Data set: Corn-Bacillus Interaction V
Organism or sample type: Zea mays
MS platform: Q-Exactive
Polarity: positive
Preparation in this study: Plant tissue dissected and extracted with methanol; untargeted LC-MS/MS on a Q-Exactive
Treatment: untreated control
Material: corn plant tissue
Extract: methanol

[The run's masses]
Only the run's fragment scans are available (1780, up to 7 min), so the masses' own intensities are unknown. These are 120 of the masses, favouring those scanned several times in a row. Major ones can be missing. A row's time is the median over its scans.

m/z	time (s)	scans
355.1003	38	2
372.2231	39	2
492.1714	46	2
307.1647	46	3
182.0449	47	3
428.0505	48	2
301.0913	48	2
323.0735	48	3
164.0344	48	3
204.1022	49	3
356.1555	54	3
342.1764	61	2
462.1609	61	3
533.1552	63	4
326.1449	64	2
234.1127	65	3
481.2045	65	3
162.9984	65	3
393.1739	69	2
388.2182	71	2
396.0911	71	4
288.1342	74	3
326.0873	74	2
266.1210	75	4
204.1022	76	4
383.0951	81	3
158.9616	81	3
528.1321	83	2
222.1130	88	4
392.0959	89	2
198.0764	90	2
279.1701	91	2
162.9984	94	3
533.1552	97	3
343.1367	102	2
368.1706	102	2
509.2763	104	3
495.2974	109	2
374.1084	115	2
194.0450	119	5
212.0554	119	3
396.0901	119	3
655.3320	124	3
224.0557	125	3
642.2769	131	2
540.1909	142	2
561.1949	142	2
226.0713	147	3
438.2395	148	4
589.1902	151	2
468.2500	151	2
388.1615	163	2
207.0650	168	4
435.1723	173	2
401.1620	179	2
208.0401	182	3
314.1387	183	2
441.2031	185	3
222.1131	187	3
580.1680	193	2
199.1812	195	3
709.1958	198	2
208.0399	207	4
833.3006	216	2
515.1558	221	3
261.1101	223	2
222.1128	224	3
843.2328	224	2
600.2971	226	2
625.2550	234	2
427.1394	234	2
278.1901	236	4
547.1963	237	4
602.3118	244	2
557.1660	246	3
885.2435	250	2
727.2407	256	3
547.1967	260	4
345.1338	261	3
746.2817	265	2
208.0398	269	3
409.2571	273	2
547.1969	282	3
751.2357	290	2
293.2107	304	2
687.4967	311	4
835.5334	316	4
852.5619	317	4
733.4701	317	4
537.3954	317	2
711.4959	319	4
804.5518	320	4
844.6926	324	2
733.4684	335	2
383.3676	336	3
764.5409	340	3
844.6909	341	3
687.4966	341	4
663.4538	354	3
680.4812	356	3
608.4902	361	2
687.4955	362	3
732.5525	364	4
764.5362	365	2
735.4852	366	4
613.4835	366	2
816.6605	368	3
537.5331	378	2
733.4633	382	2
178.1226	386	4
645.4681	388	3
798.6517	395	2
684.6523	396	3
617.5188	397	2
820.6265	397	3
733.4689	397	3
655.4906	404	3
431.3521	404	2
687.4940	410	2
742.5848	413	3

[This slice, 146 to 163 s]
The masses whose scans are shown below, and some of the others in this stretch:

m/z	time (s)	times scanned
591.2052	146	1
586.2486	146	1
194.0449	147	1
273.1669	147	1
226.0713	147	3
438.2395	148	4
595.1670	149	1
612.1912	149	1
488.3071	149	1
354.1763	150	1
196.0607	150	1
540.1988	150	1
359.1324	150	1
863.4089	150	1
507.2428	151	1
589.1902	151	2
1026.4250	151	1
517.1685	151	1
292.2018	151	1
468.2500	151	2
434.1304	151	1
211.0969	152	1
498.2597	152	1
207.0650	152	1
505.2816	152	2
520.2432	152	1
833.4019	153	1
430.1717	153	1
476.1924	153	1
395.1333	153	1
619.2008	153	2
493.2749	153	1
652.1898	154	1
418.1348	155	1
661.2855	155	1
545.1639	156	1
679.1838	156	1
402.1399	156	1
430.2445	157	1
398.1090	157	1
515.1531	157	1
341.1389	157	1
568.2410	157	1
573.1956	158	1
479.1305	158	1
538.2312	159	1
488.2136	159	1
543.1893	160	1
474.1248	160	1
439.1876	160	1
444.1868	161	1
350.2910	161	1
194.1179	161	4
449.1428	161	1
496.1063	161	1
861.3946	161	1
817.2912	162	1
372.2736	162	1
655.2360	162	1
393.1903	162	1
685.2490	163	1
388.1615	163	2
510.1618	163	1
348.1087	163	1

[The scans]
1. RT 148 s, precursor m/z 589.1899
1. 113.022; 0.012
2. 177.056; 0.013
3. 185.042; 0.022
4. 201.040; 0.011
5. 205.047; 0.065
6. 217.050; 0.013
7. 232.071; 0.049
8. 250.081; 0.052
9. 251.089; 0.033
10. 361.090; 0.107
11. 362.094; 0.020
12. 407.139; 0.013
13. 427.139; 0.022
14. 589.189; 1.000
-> Fragment formulas: 361.090 C16H18NaO8+, 251.089 C11H16NaO5+, 205.047 C9H10NaO4+, 185.042 C6H10NaO5+. Likely formula C27H34O13 ([M+Na]+, ion C27H34NaO13+). Confidence 0.94.
Chance of each structure for C27H34O13 [M+Na]+: COc1cc(C=CC(=O)OCC2OC(Oc3c(OC)cc(CC(O)CO)cc3OC)C(O)C(O)C2O)ccc1O (in silico): 14%; something else: 86%

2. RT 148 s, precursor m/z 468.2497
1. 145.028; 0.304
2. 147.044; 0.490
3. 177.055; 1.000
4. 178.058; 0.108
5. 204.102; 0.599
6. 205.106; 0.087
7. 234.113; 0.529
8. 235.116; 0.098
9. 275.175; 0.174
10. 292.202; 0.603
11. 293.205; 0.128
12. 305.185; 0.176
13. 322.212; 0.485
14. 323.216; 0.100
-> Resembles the [M+H]+ spectrum of Caffeoyl,feruloyl-spermidine (COc1cc(C=CC(=O)NCCCCNCCCNC(=O)C=Cc2ccc(O)c(O)c2)ccc1O, m/z 484.2442); the precursor differs by -O. (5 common, 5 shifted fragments) So [M+H]+ of C26H33N3O5. The scaffold is a hypothesis.

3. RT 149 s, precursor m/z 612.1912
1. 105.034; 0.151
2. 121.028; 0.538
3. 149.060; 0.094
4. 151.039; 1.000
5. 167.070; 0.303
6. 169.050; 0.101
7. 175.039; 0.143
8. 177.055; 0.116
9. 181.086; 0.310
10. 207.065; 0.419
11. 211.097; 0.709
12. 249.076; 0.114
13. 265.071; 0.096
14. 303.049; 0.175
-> [M+NH4]+ of C27H30O15; a weak lead is COc1cc2ccc1OC1OC(COC(=O)c3ccc(cc3)OC3OC(COC2=O)C(O)C(O)C3O)C(O)C(O)C1O or something close to it. Confidence 0.65.

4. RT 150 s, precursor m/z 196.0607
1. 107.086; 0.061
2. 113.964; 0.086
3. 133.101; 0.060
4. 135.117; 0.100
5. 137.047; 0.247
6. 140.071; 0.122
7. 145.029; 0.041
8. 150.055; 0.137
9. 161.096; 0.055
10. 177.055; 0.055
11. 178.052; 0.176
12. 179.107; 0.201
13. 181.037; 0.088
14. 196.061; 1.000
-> Likely formula C9H9NO4 ([M+H]+, ion C9H10NO4+).

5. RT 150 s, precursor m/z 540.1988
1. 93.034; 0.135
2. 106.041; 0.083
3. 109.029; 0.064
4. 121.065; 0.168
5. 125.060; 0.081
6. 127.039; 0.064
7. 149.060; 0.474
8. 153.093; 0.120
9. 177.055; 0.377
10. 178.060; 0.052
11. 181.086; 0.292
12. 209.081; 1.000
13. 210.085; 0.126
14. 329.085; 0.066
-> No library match. Formula: undetermined. Low-mass fragments fit 127.039 C6H7O3+, 125.060 C7H9O2+, 121.065 C8H9O+, 109.029 C6H5O2+, 93.034 C6H5O+.

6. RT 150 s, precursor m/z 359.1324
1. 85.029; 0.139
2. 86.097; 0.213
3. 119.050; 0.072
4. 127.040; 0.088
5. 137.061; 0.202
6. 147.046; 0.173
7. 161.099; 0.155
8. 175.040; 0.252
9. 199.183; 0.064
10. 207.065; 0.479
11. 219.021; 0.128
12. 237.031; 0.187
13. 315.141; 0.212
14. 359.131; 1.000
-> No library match. Formula: undetermined. Low-mass fragments fit 127.040 C6H7O3+, 86.097 C5H12N+. Commonly read as 86.097 (leucine or isoleucine immonium), though other structures fit.

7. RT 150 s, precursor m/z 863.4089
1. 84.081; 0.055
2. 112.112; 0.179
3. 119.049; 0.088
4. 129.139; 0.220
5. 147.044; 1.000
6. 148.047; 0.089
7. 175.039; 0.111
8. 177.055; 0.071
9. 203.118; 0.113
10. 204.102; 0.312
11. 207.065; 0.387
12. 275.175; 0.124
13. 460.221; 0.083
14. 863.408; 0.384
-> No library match. Formula: undetermined. Low-mass fragments fit 129.139 C7H17N2+, 112.112 C7H14N+, 84.081 C5H10N+.

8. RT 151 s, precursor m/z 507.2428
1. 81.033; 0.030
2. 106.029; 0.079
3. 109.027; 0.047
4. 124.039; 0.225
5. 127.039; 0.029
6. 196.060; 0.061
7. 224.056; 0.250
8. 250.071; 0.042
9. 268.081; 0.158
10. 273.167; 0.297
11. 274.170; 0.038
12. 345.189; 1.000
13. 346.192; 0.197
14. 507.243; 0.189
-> Likely formula C21H40O12 ([M+Na]+, ion C21H40NaO12+). Confidence 0.87.

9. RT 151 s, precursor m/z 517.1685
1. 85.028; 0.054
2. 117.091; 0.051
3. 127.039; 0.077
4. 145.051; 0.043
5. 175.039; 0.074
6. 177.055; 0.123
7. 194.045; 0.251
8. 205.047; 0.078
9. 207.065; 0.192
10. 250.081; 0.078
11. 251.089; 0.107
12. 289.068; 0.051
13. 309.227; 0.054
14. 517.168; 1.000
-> Likely formula C24H30O11 ([M+Na]+, ion C24H30NaO11+). A better scan would help confirm this. Confidence 0.92.

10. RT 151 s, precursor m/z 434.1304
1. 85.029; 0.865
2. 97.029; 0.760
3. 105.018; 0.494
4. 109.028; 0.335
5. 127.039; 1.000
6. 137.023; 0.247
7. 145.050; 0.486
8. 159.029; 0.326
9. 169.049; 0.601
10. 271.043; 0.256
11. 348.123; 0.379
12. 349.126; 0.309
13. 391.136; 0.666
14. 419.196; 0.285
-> Likely formula C17H20O12 ([M+NH4]+, ion C17H24NO12+). Confidence 0.97.

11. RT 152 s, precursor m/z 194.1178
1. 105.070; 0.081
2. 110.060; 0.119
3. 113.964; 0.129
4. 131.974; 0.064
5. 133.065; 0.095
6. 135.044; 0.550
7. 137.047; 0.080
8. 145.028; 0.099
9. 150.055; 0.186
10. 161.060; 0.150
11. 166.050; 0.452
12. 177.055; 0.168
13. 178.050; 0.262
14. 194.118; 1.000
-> Fragment formulas: 150.055 C8H8NO2+, 135.044 C8H7O2+, 110.060 C6H8NO+. Ion formula probably C11H16NO2+.

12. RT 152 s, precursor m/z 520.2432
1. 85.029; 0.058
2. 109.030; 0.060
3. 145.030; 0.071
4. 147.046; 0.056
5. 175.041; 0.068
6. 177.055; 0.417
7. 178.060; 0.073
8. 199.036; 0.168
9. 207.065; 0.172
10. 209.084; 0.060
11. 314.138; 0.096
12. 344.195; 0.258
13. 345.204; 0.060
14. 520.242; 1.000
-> Di-feruloyl-spermidine, COc1cc(C=CC(=O)NCCCCNCCCNC(=O)C=Cc2ccc(O)c(OC)c2)ccc1O or a close isomer (C27H35N3O6, [M+Na]+). This ion alone may not settle the call. Confidence 0.90.

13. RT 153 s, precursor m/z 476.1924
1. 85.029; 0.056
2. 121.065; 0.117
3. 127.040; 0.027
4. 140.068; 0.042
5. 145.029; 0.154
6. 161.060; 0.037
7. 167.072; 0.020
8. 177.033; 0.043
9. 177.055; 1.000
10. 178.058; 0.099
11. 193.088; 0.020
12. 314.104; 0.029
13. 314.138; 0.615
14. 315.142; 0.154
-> Likely formula C24H29NO9 ([M+H]+, ion C24H30NO9+). Confidence 0.97. Class: Organooxygen compounds.
Chance of each structure for C24H29NO9 [M+H]+: COc1cc(C=CC(=O)NCCc2ccc(O)cc2)ccc1OC1OC(CO)C(O)C(O)C1O: 47%; N-feruloyl tyramine-4-O-glucoside, COc1cc(C=CC(=O)NCCc2ccc(OC3OC(CO)C(O)C(O)C3O)cc2)ccc1O: 30%; something else: 23%

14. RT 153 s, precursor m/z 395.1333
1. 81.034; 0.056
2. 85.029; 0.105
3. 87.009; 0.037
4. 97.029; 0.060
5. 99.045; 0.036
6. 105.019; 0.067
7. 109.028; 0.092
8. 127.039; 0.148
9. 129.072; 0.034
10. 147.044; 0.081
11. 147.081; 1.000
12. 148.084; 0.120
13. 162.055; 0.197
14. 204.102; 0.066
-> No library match. Formula: undetermined. Low-mass fragments fit 127.039 C6H7O3+, 109.028 C6H5O2+, 97.029 C5H5O2+, 85.029 C4H5O2+, 81.034 C5H5O+.

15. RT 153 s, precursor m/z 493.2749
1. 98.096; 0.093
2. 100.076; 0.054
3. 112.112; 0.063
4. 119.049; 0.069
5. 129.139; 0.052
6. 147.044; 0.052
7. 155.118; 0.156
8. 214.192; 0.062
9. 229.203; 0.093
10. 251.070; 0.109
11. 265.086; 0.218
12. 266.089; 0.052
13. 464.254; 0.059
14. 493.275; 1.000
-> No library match. Formula: undetermined. Low-mass fragments fit 155.118 C8H15N2O+, 129.139 C7H17N2+, 112.112 C7H14N+, 100.076 C5H10NO+, 98.096 C6H12N+.

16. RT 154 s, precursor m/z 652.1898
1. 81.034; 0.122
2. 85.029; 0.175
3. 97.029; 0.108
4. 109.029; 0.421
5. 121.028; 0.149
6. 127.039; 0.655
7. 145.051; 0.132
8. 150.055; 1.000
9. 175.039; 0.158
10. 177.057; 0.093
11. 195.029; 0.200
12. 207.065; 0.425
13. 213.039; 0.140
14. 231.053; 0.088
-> Assigned ions: 207.065 C11H11O4+, 150.055 C8H8NO2+, 127.039 C6H7O3+. Ion formula C29H34NO16+; adduct and structure open. Confidence 0.92.

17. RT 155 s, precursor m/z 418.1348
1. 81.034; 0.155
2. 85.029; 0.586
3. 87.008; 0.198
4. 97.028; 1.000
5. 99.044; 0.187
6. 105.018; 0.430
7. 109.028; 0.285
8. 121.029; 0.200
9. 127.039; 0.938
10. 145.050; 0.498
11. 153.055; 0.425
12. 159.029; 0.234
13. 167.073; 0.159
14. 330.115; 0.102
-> Likely formula C17H20O11 ([M+NH4]+, ion C17H24NO11+). Confidence 0.95.
Chance of each structure for C17H20O11 [M+NH4]+: COC(=O)c1ccccc1OC1OC(COC(=O)CC(=O)O)C(O)C(O)C1O (in silico): 11%; something else: 89%

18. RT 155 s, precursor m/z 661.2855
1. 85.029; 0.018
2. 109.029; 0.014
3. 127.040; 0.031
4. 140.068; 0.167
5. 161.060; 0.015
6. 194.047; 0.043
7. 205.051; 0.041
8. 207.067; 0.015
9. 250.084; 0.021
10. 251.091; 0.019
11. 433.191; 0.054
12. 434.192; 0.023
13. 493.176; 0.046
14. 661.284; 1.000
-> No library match. Formula: undetermined. Low-mass fragments fit 127.040 C6H7O3+, 109.029 C6H5O2+, 85.029 C4H5O2+.

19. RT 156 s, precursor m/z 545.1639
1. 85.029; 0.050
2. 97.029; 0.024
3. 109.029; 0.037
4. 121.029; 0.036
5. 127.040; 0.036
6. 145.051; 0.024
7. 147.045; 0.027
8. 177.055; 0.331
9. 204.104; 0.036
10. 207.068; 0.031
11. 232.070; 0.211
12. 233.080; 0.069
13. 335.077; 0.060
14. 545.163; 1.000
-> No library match. Formula: undetermined. Low-mass fragments fit 145.051 C7H5N4+, 127.040 C6H7O3+, 97.029 C5H5O2+, 85.029 C4H5O2+.

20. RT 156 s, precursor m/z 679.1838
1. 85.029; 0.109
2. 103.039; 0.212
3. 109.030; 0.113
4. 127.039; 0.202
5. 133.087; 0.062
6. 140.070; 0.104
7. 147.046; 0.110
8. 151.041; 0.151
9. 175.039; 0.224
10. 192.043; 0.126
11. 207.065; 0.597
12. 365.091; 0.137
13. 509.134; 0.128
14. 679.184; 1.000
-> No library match. Formula: undetermined. Low-mass fragments fit 127.039 C6H7O3+, 103.039 C4H7O3+.

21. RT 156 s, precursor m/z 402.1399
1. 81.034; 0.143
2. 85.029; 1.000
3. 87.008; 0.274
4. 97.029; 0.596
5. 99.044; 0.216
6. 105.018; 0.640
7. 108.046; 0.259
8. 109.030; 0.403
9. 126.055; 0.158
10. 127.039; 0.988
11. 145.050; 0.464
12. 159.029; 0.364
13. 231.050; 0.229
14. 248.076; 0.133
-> Peaks explained: 127.039 C6H7O3+, 105.018 C3H5O4+, 85.029 C4H5O2+. Likely formula C17H20O10 ([M+NH4]+, ion C17H24NO10+). Confidence 0.71.

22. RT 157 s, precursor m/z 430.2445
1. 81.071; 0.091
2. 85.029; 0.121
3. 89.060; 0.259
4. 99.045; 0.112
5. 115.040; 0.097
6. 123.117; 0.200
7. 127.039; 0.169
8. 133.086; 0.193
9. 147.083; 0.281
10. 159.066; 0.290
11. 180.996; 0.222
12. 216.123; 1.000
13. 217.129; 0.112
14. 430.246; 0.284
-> Assigned product ions: 216.123 C10H18NO4+, 159.066 C7H11O4+, 89.060 C4H9O2+. Ion formula probably C21H36NO8+. Confidence 0.68.
Chance of each structure for C21H35NO8 [M+H]+: COC(=O)CCC(=O)OCCN1C(C)(C)CC(OC(=O)CCC(=O)OC)CC1(C)C: 30%; something else: 70%

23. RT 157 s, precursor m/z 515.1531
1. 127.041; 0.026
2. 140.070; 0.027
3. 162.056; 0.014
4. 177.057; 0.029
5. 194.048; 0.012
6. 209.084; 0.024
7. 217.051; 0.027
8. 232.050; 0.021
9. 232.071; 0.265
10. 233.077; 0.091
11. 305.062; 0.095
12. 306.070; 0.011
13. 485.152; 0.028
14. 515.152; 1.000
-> Likely formula C24H28O11 ([M+Na]+, ion C24H28NaO11+). Confidence 0.86.
Chance of each structure for C24H28O11 [M+Na]+: COc1cc(C=CCO)cc(OC)c1OC1OC(COC(=O)c2ccc(O)cc2)C(O)C(O)C1O (in silico): 22%; something else: 78%

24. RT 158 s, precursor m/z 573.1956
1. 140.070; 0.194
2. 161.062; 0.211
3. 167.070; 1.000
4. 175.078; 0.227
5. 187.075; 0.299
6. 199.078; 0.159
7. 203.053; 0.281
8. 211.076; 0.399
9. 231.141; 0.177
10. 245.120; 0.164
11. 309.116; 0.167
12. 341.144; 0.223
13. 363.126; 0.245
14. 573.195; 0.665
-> Likely formula C27H34O12 ([M+Na]+, ion C27H34NaO12+). A better scan would help confirm this. Confidence 0.81.

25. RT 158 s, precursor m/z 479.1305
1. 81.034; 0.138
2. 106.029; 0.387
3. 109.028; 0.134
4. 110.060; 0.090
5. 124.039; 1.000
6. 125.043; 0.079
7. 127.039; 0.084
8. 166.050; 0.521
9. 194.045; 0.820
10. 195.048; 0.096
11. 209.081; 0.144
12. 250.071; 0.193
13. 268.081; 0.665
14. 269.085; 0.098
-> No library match. Formula: undetermined. Low-mass fragments fit 127.039 C6H7O3+, 124.039 C6H6NO2+, 110.060 C6H8NO+, 109.028 C6H5O2+, 81.034 C5H5O+.

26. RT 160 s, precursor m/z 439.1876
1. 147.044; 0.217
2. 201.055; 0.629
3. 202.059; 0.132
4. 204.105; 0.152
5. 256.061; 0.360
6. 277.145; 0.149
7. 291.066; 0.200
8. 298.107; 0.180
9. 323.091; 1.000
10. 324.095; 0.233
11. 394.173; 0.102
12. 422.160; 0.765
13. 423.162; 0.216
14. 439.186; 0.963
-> Assigned ions: 422.160 C24H24NO6+, 323.091 C19H15O5+, 256.061 C14H10NO4+, 201.055 C12H9O3+. Likely formula C24H26N2O6 ([M+H]+, ion C24H27N2O6+). Confidence 0.72.

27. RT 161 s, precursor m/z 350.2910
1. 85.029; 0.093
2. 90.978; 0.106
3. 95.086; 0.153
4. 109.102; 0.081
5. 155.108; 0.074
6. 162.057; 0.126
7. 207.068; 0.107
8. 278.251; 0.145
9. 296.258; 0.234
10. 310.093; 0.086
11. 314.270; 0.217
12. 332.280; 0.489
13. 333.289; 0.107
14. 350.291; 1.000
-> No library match. Candidate ion formulas, none certain: C18H40NO5+, score 0.82. The first would be C18H39NO5 as [M+H]+. Under C18H40NO5+: fragment formulas: 332.280 C18H38NO4+, 314.270 C18H36NO3+, 296.258 C18H34NO2+. Mass differences fit H2O to 332.280, 2 H2O to 314.270.

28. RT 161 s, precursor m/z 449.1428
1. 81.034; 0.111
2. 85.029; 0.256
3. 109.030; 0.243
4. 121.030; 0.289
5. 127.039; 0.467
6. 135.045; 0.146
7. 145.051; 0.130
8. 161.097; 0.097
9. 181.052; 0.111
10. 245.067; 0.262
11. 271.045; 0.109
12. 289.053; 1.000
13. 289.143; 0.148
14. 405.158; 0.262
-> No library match. Candidate ion formulas, none certain: C21H20F3N4O4+, score 0.10. Low-mass fragments fit 145.051 C7H5N4+, 127.039 C6H7O3+.

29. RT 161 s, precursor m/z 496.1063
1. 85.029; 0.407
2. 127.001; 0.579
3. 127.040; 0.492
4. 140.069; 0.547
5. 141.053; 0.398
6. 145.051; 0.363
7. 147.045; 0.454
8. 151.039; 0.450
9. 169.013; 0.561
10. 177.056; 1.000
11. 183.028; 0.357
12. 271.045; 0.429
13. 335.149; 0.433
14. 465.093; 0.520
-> Ion formula C19H23NNaO13+; adduct and structure open. This ion alone may not settle the call.

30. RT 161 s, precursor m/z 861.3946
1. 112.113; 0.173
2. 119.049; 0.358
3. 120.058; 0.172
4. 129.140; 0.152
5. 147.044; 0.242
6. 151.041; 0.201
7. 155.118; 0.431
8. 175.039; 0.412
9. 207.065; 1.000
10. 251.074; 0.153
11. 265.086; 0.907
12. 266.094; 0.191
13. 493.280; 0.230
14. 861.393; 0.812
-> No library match. Formula: undetermined. Low-mass fragments fit 155.118 C8H15N2O+.

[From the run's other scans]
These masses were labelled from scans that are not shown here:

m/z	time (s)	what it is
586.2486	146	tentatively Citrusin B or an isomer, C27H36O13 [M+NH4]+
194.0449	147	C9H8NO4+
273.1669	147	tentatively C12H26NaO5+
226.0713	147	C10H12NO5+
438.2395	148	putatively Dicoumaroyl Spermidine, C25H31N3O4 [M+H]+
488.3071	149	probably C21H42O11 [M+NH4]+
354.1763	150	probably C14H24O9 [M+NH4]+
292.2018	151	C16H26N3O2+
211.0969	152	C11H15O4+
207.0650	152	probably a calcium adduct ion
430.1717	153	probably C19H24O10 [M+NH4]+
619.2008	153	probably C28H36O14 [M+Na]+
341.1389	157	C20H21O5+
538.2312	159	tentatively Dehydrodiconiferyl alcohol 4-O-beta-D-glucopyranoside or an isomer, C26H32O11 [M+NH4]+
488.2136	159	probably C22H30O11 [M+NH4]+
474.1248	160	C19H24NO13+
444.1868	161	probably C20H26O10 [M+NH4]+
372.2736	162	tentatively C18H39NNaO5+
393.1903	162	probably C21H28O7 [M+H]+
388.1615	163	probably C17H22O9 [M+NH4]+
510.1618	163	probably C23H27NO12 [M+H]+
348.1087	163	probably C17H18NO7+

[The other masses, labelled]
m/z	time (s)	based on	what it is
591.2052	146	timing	probably [M+Na]+ of the molecule that gives 586.2486 (tentatively Citrusin B or an isomer)
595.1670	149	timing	probably [M+H]+ of the molecule that gives 612.1912 (C27H30O15)
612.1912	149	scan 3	tentatively COc1cc2ccc1OC1OC(COC(=O)c3ccc(cc3)OC3OC(COC2=O)C(O)C(O)C3O)C(O)C(O)C1O or an isomer, C27H30O15 [M+NH4]+
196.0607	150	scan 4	probably C9H9NO4 [M+H]+
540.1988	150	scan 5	unassigned
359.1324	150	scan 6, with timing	probably [M+Na]+ of the molecule that gives 354.1763 (C14H24O9)
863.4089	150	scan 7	unassigned
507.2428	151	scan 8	probably C21H40O12 [M+Na]+
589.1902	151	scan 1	probably C27H34O13 [M+Na]+
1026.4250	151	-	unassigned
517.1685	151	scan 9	probably C24H30O11 [M+Na]+
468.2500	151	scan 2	probably C26H33N3O5 [M+H]+
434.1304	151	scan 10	probably C17H20O12 [M+NH4]+
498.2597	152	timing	probably [M+H]+ of the molecule that gives 520.2432 (likely Di-feruloyl-spermidine or an isomer)
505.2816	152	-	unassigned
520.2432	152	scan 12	likely Di-feruloyl-spermidine or an isomer, C27H35N3O6 [M+Na]+
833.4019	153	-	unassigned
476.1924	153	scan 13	probably C24H29NO9 [M+H]+
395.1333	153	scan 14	unassigned
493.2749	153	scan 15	unassigned
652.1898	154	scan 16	C29H34NO16+
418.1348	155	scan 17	probably C17H20O11 [M+NH4]+
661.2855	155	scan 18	unassigned
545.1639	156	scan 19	unassigned
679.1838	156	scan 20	unassigned
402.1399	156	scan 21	probably C17H20O10 [M+NH4]+
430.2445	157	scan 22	tentatively C21H36NO8+
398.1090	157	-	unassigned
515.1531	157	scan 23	probably C24H28O11 [M+Na]+
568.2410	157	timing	probably [M+NH4]+ of the molecule that gives 573.1956 (C27H34O12)
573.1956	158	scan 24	probably C27H34O12 [M+Na]+
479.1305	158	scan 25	unassigned
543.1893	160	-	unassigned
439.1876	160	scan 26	probably C24H26N2O6 [M+H]+
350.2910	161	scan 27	unassigned
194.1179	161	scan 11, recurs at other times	tentatively C11H16NO2+ (perhaps background, or a peak's tail)
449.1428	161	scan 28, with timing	probably [M+Na]+ of the molecule that gives 444.1868 (C20H26O10)
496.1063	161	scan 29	probably C19H23NNaO13+
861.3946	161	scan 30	unassigned
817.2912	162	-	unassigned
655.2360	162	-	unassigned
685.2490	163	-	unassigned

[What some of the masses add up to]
- At 146 s, 2 masses probably come from one molecule, tentatively Citrusin B or an isomer (C27H36O13): 586.2486 [M+NH4]+ and 591.2052 [M+Na]+.
- At 149 s, 2 masses probably come from one molecule, tentatively COc1cc2ccc1OC1OC(COC(=O)c3ccc(cc3)OC3OC(COC2=O)C(O)C(O)C3O)C(O)C(O)C1O or an isomer (C27H30O15): 612.1912 [M+NH4]+ and 595.1670 [M+H]+.
- At 150 s, 2 masses probably come from one molecule, C14H24O9: 354.1763 [M+NH4]+ and 359.1324 [M+Na]+.
- At 152 s, 2 masses probably come from one molecule, likely Di-feruloyl-spermidine or an isomer (C27H35N3O6): 520.2432 [M+Na]+ and 498.2597 [M+H]+.
- At 158 s, 2 masses probably come from one molecule, C27H34O12: 573.1956 [M+Na]+ and 568.2410 [M+NH4]+.
- At 161 s, 2 masses probably come from one molecule, C20H26O10: 444.1868 [M+NH4]+ and 449.1428 [M+Na]+.